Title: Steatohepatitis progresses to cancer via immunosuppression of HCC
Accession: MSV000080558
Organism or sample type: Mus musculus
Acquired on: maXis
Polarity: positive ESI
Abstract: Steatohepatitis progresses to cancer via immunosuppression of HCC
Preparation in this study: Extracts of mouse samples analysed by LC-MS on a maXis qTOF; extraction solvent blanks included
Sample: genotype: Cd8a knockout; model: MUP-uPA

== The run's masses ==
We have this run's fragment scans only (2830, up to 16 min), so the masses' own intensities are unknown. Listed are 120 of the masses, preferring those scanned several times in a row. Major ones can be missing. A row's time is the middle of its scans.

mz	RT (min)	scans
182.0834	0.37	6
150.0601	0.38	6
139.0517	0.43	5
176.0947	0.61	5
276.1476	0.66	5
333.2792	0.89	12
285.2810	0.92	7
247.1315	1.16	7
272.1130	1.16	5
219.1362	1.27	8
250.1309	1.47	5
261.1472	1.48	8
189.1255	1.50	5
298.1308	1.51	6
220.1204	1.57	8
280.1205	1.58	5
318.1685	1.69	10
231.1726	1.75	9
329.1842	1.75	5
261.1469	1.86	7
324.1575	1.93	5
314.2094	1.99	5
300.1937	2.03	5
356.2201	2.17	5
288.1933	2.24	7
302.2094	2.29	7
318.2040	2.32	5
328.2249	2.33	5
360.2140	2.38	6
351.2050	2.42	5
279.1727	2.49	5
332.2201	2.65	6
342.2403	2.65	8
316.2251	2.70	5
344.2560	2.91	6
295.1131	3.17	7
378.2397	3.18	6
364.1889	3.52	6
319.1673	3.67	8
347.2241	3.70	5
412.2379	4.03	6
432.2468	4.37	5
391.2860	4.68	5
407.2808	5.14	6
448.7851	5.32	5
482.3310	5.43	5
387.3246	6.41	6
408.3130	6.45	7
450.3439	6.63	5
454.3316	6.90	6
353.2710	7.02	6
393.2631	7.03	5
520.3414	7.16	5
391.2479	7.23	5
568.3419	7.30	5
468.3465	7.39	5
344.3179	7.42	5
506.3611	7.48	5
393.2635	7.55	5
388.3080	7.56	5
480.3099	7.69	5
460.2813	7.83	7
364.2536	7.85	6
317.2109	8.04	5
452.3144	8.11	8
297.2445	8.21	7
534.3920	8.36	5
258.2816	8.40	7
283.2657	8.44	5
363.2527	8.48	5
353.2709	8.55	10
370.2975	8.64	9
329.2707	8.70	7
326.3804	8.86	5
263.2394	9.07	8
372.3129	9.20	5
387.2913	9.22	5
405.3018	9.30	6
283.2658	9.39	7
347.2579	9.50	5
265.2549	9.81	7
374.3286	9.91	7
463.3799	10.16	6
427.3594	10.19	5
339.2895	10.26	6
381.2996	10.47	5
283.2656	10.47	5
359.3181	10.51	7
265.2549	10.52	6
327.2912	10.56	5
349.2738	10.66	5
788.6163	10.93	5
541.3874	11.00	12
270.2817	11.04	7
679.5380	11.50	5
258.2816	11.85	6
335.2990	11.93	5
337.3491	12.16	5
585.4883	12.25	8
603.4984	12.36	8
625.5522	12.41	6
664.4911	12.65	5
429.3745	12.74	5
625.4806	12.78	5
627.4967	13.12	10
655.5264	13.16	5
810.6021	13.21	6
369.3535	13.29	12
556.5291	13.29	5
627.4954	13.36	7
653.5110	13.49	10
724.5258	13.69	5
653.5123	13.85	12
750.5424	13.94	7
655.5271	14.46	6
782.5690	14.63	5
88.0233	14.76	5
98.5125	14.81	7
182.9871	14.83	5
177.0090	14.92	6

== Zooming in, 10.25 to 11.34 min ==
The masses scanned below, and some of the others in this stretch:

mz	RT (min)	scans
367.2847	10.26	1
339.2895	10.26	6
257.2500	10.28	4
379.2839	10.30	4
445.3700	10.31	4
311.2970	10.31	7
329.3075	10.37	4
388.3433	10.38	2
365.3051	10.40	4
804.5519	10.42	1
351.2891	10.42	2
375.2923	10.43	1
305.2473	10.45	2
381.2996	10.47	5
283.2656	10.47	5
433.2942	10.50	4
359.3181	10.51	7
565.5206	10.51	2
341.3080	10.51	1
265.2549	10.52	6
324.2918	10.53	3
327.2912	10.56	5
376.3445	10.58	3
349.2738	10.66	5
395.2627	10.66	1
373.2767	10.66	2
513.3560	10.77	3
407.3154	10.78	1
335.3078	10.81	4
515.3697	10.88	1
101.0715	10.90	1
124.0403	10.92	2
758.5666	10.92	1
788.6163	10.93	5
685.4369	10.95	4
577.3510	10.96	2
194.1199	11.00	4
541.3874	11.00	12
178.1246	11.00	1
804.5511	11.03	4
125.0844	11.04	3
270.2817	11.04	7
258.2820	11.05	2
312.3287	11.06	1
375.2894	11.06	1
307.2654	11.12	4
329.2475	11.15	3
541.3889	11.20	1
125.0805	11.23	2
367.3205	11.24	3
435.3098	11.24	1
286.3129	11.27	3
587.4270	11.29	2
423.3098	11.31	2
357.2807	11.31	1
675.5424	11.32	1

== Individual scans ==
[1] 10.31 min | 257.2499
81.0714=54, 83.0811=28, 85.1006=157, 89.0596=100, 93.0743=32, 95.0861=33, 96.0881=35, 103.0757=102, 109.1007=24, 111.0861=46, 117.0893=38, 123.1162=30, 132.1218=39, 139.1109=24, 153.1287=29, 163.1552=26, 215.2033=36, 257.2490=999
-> Composition C16H33O2+; not identified further. Likely class: Fatty Acyls.
Ranked candidates for C16H32O2 [M+H]+:
  Methyl pentadecanoate, CCCCCCCCCCCCCCC(=O)OC, p=0.21
  Palmitic acid, CCCCCCCCCCCCCCCC(=O)O, p=0.03
  other, p=0.76
Peaks:
  m/z 257.2490 C16H33O2+ (precursor)
  m/z 215.2033 C13H27O2+ loss of C3H6
  m/z 123.1162 C9H15+
  m/z 109.1007 C8H13+
  m/z 103.0757 C5H11O2+
  m/z 95.0861 C7H11+
  m/z 85.1006 C6H13+
  m/z 81.0714 C6H9+

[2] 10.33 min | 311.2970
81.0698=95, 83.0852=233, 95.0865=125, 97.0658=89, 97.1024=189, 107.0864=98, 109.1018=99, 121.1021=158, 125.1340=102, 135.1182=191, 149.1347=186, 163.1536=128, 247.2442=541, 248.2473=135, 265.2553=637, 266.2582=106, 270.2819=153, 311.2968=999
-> C20H39O2+; most likely C20H38O2 as [M+H]+. No structure assigned. Likely class: Fatty Acyls.
Peaks:
  m/z 311.2968 C20H39O2+ (precursor)
  m/z 265.2553 C18H33O+ loss of C2H6O
  m/z 247.2442 C18H31+
  m/z 135.1182 C10H15+
  m/z 125.1340 C9H17+
  m/z 121.1021 C9H13+
  m/z 109.1018 C8H13+
  m/z 107.0864 C8H11+
  m/z 97.1024 C7H13+
  m/z 97.0658 C6H9O+
  m/z 95.0865 C7H11+
  m/z 83.0852 C6H11+
  m/z 81.0698 C6H9+

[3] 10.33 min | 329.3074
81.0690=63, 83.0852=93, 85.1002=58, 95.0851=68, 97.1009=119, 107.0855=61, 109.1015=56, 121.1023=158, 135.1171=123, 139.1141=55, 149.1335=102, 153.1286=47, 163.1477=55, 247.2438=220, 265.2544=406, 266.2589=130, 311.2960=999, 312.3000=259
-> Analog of Methyl 12-hydroxyoctadecanoate (CCCCCCC(O)CCCCCCCCCCC(=O)OC); mass difference +14.0157, +CH2. Likely C20H40O3, observed as [M+H]+. Most simply one more CH2 (methylated form or homolog), position undetermined. The scaffold is a hypothesis.
Peaks:
  m/z 311.2960 C20H39O2+ loss of H2O
  m/z 265.2544 C18H33O+
  m/z 247.2438 C18H31+
  m/z 163.1477 C12H19+
  m/z 153.1286 C10H17O+
  m/z 149.1335 C11H17+
  m/z 135.1171 C10H15+
  m/z 121.1023 C9H13+
  m/z 109.1015 C8H13+
  m/z 107.0855 C8H11+
  m/z 97.1009 C7H13+
  m/z 95.0851 C7H11+
  m/z 83.0852 C6H11+
  m/z 81.0690 C6H9+

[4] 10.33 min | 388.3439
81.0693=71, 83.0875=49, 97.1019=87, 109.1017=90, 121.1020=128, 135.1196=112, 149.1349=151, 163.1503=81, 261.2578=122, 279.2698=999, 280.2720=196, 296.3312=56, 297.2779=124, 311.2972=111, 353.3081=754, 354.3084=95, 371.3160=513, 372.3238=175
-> Composition C22H46NO4+; not identified further. Likely class: Glycerolipids.
Peaks:
  m/z 371.3160 C22H43O4+ loss of NH3
  m/z 353.3081 C22H41O3+ loss of H2O + NH3
  m/z 311.2972 C20H39O2+ loss of C2H7NO2
  m/z 297.2779 C19H37O2+ loss of C3H9NO2
  m/z 296.3312 C20H42N+ loss of C2H4O4
  m/z 279.2698 C19H35O+
  m/z 261.2578 C19H33+
  m/z 163.1503 C12H19+
  m/z 121.1020 C9H13+
  m/z 109.1017 C8H13+
  m/z 97.1019 C7H13+
  m/z 81.0693 C6H9+

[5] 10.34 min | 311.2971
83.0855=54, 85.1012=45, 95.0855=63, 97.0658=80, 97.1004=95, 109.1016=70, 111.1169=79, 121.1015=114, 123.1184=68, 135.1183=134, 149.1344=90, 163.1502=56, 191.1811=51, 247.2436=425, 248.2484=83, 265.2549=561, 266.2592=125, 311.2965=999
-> [M+H]+ of FA 18:1 ethyl ester, C20H38O2; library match, given at the level the spectrum supports. The chain is known only by its carbons and double bonds. Belongs to fatty acid ester.
Peaks:
  m/z 311.2965 C20H39O2+ (precursor)
  m/z 265.2549 C18H33O+ loss of C2H6O
  m/z 247.2436 C18H31+
  m/z 163.1502 C12H19+
  m/z 149.1344 C11H17+
  m/z 135.1183 C10H15+
  m/z 123.1184 C9H15+
  m/z 121.1015 C9H13+
  m/z 111.1169 C8H15+
  m/z 109.1016 C8H13+
  m/z 97.1004 C7H13+
  m/z 97.0658 C6H9O+
  m/z 95.0855 C7H11+
  m/z 85.1012 C6H13+
  m/z 83.0855 C6H11+

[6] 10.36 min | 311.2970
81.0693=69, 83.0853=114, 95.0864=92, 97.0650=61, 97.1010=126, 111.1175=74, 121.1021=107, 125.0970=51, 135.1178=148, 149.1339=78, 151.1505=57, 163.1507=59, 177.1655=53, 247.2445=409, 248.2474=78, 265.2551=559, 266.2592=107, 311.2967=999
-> C20H39O2+; most likely C20H38O2 as [M+H]+. No structure assigned. Likely class: Fatty Acyls.
Peaks:
  m/z 311.2967 C20H39O2+ (precursor)
  m/z 265.2551 C18H33O+ loss of C2H6O
  m/z 247.2445 C18H31+
  m/z 149.1339 C11H17+
  m/z 135.1178 C10H15+
  m/z 125.0970 C8H13O+
  m/z 121.1021 C9H13+
  m/z 111.1175 C8H15+
  m/z 97.1010 C7H13+
  m/z 97.0650 C6H9O+
  m/z 95.0864 C7H11+
  m/z 83.0853 C6H11+
  m/z 81.0693 C6H9+

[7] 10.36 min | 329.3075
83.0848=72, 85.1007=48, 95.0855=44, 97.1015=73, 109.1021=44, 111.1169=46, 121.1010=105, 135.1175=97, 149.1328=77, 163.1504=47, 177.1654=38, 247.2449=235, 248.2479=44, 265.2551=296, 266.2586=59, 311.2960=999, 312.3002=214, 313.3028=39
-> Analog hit: Methyl 12-hydroxyoctadecanoate | CCCCCCC(O)CCCCCCCCCCC(=O)OC | [M+H]+ | delta +14.0157 | +CH2. Likely C20H40O3, observed as [M+H]+. Probably one more CH2 (methylated form or homolog); the site is not known. The scaffold is a hypothesis.
Peaks:
  m/z 311.2960 C20H39O2+ loss of H2O
  m/z 265.2551 C18H33O+
  m/z 247.2449 C18H31+
  m/z 177.1654 C13H21+
  m/z 163.1504 C12H19+
  m/z 149.1328 C11H17+
  m/z 135.1175 C10H15+
  m/z 121.1010 C9H13+
  m/z 111.1169 C8H15+
  m/z 109.1021 C8H13+
  m/z 97.1015 C7H13+
  m/z 95.0855 C7H11+
  m/z 85.1007 C6H13+
  m/z 83.0848 C6H11+

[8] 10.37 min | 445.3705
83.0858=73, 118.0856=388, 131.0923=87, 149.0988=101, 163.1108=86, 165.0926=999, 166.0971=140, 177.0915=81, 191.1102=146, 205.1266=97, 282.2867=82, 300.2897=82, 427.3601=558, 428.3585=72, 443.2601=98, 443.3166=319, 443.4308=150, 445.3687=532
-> Composition C29H49O3+; not identified further. Likely class: Prenol lipids.
Peaks:
  m/z 445.3687 C29H49O3+ (precursor)
  m/z 427.3601 C29H47O2+ loss of H2O
  m/z 177.0915 C11H13O2+
  m/z 165.0926 C10H13O2+
  m/z 83.0858 C6H11+

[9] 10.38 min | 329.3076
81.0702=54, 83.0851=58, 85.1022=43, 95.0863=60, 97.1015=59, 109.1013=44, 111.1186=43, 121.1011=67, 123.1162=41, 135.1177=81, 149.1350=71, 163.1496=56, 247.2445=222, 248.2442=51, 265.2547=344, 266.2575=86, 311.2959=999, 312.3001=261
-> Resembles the [M+H]+ spectrum of Methyl 12-hydroxyoctadecanoate (CCCCCCC(O)CCCCCCCCCCC(=O)OC, m/z 315.2894); the precursor differs by +CH2. Ion C20H41O3+, neutral C20H40O3. Probably one more CH2 (methylated form or homolog); the site is not known. The formula is firmer than the structure.
Peaks:
  m/z 311.2959 C20H39O2+ loss of H2O
  m/z 265.2547 C18H33O+
  m/z 247.2445 C18H31+
  m/z 163.1496 C12H19+
  m/z 135.1177 C10H15+
  m/z 123.1162 C9H15+
  m/z 121.1011 C9H13+
  m/z 111.1186 C8H15+
  m/z 109.1013 C8H13+
  m/z 97.1015 C7H13+
  m/z 95.0863 C7H11+
  m/z 85.1022 C6H13+
  m/z 83.0851 C6H11+
  m/z 81.0702 C6H9+

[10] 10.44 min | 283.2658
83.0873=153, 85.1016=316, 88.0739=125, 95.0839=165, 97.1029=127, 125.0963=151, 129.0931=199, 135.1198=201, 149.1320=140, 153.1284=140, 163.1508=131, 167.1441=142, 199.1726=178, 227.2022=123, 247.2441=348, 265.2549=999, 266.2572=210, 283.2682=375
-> Composition C18H35O2+; not identified further.
Peaks:
  m/z 265.2549 C18H33O+ loss of H2O
  m/z 247.2441 C18H31+ loss of 2 H2O
  m/z 227.2022 C14H27O2+ loss of C4H8
  m/z 167.1441 C11H19O+
  m/z 153.1284 C10H17O+
  m/z 149.1320 C11H17+
  m/z 125.0963 C8H13O+
  m/z 97.1029 C7H13+
  m/z 85.1016 C6H13+
  m/z 83.0873 C6H11+

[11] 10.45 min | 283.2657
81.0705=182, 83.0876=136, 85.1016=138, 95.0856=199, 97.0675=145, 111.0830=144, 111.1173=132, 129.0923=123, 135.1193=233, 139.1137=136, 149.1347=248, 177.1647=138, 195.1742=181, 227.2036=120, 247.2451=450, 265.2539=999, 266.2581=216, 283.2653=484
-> Composition C18H35O2+; not identified further.
Peaks:
  m/z 283.2653 C18H35O2+ (precursor)
  m/z 265.2539 C18H33O+ loss of H2O
  m/z 247.2451 C18H31+ loss of 2 H2O
  m/z 227.2036 C14H27O2+ loss of C4H8
  m/z 195.1742 C13H23O+ loss of C5H12O
  m/z 139.1137 C9H15O+
  m/z 129.0923 C7H13O2+
  m/z 111.1173 C8H15+
  m/z 95.0856 C7H11+
  m/z 85.1016 C6H13+
  m/z 81.0705 C6H9+

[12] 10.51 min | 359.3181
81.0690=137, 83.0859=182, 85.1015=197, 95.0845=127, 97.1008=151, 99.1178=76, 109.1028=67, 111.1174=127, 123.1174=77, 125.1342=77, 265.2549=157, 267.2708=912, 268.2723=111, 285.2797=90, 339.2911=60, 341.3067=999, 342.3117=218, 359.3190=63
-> Composition C21H43O4+; not identified further. Likely class: Glycerolipids.
Peaks:
  m/z 359.3190 C21H43O4+ (precursor)
  m/z 341.3067 C21H41O3+ loss of H2O
  m/z 285.2797 C18H37O2+ loss of C3H6O2
  m/z 267.2708 C18H35O+ loss of C3H8O3
  m/z 265.2549 C18H33O+
  m/z 125.1342 C9H17+
  m/z 123.1174 C9H15+
  m/z 111.1174 C8H15+
  m/z 109.1028 C8H13+
  m/z 99.1178 C7H15+
  m/z 97.1008 C7H13+
  m/z 85.1015 C6H13+
  m/z 83.0859 C6H11+
  m/z 81.0690 C6H9+

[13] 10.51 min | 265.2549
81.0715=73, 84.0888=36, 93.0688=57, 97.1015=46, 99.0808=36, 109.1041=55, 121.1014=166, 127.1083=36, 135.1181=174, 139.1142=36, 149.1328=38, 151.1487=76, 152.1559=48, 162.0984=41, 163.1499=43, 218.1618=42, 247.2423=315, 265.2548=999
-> Ion formula probably C18H33O+.
Peaks:
  m/z 265.2548 C18H33O+ (precursor)
  m/z 247.2423 C18H31+ loss of H2O
  m/z 163.1499 C12H19+
  m/z 151.1487 C11H19+
  m/z 149.1328 C11H17+
  m/z 135.1181 C10H15+
  m/z 121.1014 C9H13+
  m/z 99.0808 C6H11O+
  m/z 97.1015 C7H13+
  m/z 81.0715 C6H9+

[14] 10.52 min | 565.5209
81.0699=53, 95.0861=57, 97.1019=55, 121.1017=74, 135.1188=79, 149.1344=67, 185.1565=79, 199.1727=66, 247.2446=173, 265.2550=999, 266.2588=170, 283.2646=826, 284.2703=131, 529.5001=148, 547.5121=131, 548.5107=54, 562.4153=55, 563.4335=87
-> Composition C36H69O4+; not identified further. Likely class: Fatty Acyls.
Peaks:
  m/z 547.5121 C36H67O3+ loss of H2O
  m/z 529.5001 C36H65O2+ loss of 2 H2O
  m/z 283.2646 C18H35O2+
  m/z 265.2550 C18H33O+
  m/z 247.2446 C18H31+
  m/z 149.1344 C11H17+
  m/z 135.1188 C10H15+
  m/z 121.1017 C9H13+
  m/z 97.1019 C7H13+
  m/z 95.0861 C7H11+
  m/z 81.0699 C6H9+

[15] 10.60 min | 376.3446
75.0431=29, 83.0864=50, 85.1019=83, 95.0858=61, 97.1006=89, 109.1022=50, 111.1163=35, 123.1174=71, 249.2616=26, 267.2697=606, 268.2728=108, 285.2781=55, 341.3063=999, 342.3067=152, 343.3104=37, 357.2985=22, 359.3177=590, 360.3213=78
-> Likely the lipid MG 18:0 (C21H42O4, [M+NH4]+).
Peaks:
  m/z 359.3177 C21H43O4+ loss of NH3
  m/z 341.3063 C21H41O3+ loss of H2O + NH3
  m/z 285.2781 C18H37O2+ loss of C3H9NO2
  m/z 267.2697 C18H35O+
  m/z 123.1174 C9H15+
  m/z 109.1022 C8H13+
  m/z 97.1006 C7H13+
  m/z 95.0858 C7H11+
  m/z 85.1019 C6H13+
  m/z 83.0864 C6H11+

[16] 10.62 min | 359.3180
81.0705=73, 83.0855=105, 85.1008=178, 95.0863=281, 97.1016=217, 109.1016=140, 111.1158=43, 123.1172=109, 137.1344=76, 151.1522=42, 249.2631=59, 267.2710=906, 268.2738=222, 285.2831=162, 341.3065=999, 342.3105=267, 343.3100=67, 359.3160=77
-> Appears at about the same time as scan 15, and together they fit one molecule, C21H42O4, as [M+NH4]+ there and [M+H]+ here. [M+H]+ of C21H42O4. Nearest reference: MG 18:0; the fit is partial. Class: monoacylglycerol.
Peaks:
  m/z 359.3160 C21H43O4+ (precursor)
  m/z 341.3065 C21H41O3+ loss of H2O
  m/z 267.2710 C18H35O+ loss of C3H8O3
  m/z 137.1344 C10H17+
  m/z 123.1172 C9H15+
  m/z 109.1016 C8H13+
  m/z 97.1016 C7H13+
  m/z 95.0863 C7H11+
  m/z 85.1008 C6H13+
  m/z 83.0855 C6H11+
  m/z 81.0705 C6H9+

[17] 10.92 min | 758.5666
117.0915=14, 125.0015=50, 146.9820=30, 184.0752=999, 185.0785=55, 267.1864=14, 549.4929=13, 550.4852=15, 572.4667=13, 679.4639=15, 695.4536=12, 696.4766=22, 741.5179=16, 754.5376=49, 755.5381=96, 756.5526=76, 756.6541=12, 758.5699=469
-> Tentatively the lipid PC 34:2 (C42H80NO8P, [M+H]+).
Peaks:
  m/z 758.5699 C42H81NO8P+ (precursor)
  m/z 125.0015 C2H6O4P+

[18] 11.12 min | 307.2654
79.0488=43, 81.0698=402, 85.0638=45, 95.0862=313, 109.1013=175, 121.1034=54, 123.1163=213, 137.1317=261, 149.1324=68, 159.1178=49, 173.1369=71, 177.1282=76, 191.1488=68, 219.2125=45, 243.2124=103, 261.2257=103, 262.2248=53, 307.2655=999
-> C20H35O2+; most likely C20H34O2 as [M+H]+. No structure assigned. Likely class: Fatty Acyls.
Peaks:
  m/z 307.2655 C20H35O2+ (precursor)
  m/z 243.2124 C18H27+
  m/z 219.2125 C16H27+ loss of C4H8O2
  m/z 177.1282 C12H17O+
  m/z 159.1178 C12H15+
  m/z 149.1324 C11H17+
  m/z 123.1163 C9H15+
  m/z 109.1013 C8H13+
  m/z 95.0862 C7H11+
  m/z 81.0698 C6H9+

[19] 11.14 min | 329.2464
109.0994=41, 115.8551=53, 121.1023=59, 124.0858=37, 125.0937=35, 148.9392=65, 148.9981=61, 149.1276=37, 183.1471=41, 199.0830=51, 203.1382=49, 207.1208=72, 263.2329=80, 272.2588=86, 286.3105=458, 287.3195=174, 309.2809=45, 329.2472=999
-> Appears at about the same time as scan 18, and the two masses fit one molecule, C20H34O2, as [M+H]+ there and [M+Na]+ here. That would make the ion C20H34NaO2+.

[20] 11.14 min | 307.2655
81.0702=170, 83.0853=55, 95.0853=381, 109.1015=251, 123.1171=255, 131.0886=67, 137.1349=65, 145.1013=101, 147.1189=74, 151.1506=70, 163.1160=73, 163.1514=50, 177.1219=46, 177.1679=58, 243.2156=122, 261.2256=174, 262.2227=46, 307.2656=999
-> Composition C20H35O2+; not identified further. This scan alone may not settle the call.
Peaks:
  m/z 307.2656 C20H35O2+ (precursor)
  m/z 147.1189 C11H15+
  m/z 145.1013 C11H13+
  m/z 123.1171 C9H15+
  m/z 109.1015 C8H13+
  m/z 95.0853 C7H11+
  m/z 83.0853 C6H11+
  m/z 81.0702 C6H9+

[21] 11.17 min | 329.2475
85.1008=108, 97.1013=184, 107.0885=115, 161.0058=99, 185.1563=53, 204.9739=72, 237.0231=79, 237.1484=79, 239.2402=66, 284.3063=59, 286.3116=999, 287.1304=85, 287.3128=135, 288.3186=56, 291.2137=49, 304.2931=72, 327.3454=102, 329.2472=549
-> Elutes with scan 18, and together they fit one molecule, C20H34O2, as [M+H]+ there and [M+Na]+ here. The ion is then C20H34NaO2+.

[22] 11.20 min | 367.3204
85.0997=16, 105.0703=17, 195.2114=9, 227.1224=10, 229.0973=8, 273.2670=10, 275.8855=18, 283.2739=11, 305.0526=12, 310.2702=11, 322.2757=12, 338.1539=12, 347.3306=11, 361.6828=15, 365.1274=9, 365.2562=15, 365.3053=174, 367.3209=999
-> Ion formula probably C21H44NaO3+. This scan alone may not settle the call.

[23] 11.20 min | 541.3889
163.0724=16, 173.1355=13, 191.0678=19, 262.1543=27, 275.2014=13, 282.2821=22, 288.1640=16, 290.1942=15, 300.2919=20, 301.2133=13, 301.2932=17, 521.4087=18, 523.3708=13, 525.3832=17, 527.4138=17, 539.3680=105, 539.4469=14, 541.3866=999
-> Ion formula probably C32H54NaO5+. Another ion of the same compound would help confirm this.

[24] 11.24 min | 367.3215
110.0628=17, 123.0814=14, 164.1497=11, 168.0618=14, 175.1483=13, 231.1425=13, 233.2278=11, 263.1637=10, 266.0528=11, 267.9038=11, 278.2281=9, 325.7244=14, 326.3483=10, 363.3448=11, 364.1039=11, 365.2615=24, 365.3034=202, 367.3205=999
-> Ion formula probably C21H44NaO3+. This scan alone may not settle the call.

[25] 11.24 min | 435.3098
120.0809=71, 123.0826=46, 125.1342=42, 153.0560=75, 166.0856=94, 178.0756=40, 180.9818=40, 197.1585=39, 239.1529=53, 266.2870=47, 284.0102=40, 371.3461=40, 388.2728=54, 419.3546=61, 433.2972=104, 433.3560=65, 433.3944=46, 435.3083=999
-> By mass alone: 125.1342 C9H17+.

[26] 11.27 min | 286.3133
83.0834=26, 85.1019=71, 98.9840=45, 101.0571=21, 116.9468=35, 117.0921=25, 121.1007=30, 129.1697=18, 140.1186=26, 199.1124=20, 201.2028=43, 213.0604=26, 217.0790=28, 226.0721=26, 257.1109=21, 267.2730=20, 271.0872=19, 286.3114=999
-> Ion formula probably C18H40NO+. This scan alone may not settle the call.

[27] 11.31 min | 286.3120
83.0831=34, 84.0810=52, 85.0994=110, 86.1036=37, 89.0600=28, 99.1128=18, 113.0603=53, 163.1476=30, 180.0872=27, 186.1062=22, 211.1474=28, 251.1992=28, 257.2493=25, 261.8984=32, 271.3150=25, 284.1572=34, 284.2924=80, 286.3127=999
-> Ion formula probably C18H40NO+. This scan alone may not settle the call.

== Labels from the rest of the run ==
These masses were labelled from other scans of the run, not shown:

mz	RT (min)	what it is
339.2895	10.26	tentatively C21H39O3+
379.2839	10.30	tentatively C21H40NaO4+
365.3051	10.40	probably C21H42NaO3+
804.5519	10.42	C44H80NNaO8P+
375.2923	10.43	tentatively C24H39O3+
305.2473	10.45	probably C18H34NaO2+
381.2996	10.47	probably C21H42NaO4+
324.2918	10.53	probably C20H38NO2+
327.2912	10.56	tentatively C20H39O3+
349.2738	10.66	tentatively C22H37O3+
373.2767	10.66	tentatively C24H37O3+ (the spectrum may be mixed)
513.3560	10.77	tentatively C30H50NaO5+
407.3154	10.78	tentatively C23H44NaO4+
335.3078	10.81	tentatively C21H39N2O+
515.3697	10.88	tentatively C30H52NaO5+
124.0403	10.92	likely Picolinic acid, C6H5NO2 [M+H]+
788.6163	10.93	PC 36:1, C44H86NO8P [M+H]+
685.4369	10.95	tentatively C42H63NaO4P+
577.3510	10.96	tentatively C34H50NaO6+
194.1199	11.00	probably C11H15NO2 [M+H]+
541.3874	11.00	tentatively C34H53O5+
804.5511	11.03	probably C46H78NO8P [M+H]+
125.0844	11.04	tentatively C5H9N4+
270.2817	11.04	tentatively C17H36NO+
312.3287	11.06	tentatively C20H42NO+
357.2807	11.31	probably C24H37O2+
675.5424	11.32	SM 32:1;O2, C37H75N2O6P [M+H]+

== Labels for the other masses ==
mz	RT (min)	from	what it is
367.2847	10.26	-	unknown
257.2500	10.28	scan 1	C16H33O2+
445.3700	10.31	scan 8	C29H49O3+
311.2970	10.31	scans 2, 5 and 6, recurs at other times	putatively FA 18:1 ethyl ester, C20H38O2 [M+H]+ (perhaps background, or a peak's tail)
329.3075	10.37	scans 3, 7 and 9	probably C20H40O3 [M+H]+
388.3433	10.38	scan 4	C22H46NO4+
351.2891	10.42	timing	probably [M+Na]+ of the molecule that gives 329.3075 (C20H40O3)
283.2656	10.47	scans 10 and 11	C18H35O2+
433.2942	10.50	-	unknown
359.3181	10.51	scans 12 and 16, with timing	probably [M+H]+ of the molecule that gives 376.3445 (likely MG 18:0)
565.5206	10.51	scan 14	C36H69O4+
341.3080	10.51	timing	probably [M+H-H2O]+ of the molecule that gives 376.3445 (likely MG 18:0)
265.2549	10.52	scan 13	tentatively C18H33O+
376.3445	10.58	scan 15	likely MG 18:0, C21H42O4 [M+NH4]+
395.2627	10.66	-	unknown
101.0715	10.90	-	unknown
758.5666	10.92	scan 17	tentatively PC 34:2, C42H80NO8P [M+H]+
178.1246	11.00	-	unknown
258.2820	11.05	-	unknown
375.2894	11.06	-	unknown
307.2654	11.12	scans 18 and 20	probably C20H34O2 [M+H]+
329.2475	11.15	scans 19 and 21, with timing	probably [M+Na]+ of the molecule that gives 307.2654 (C20H34O2)
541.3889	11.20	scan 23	tentatively C32H54NaO5+
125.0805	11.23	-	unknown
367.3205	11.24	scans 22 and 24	tentatively C21H44NaO3+
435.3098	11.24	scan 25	unknown
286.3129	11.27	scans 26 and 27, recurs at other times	tentatively C18H40NO+ (perhaps background, or a peak's tail)
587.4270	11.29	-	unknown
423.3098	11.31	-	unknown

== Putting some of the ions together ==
- At 10.37 min, 2 masses probably come from one molecule, C20H40O3: 329.3075 [M+H]+ and 351.2891 [M+Na]+.
- At 10.58 min, 3 masses probably come from one molecule, likely MG 18:0 (C21H42O4): 376.3445 [M+NH4]+, 359.3181 [M+H]+ and 341.3080 [M+H-H2O]+.
- At 11.12 min, 2 masses probably come from one molecule, C20H34O2: 307.2654 [M+H]+ and 329.2475 [M+Na]+.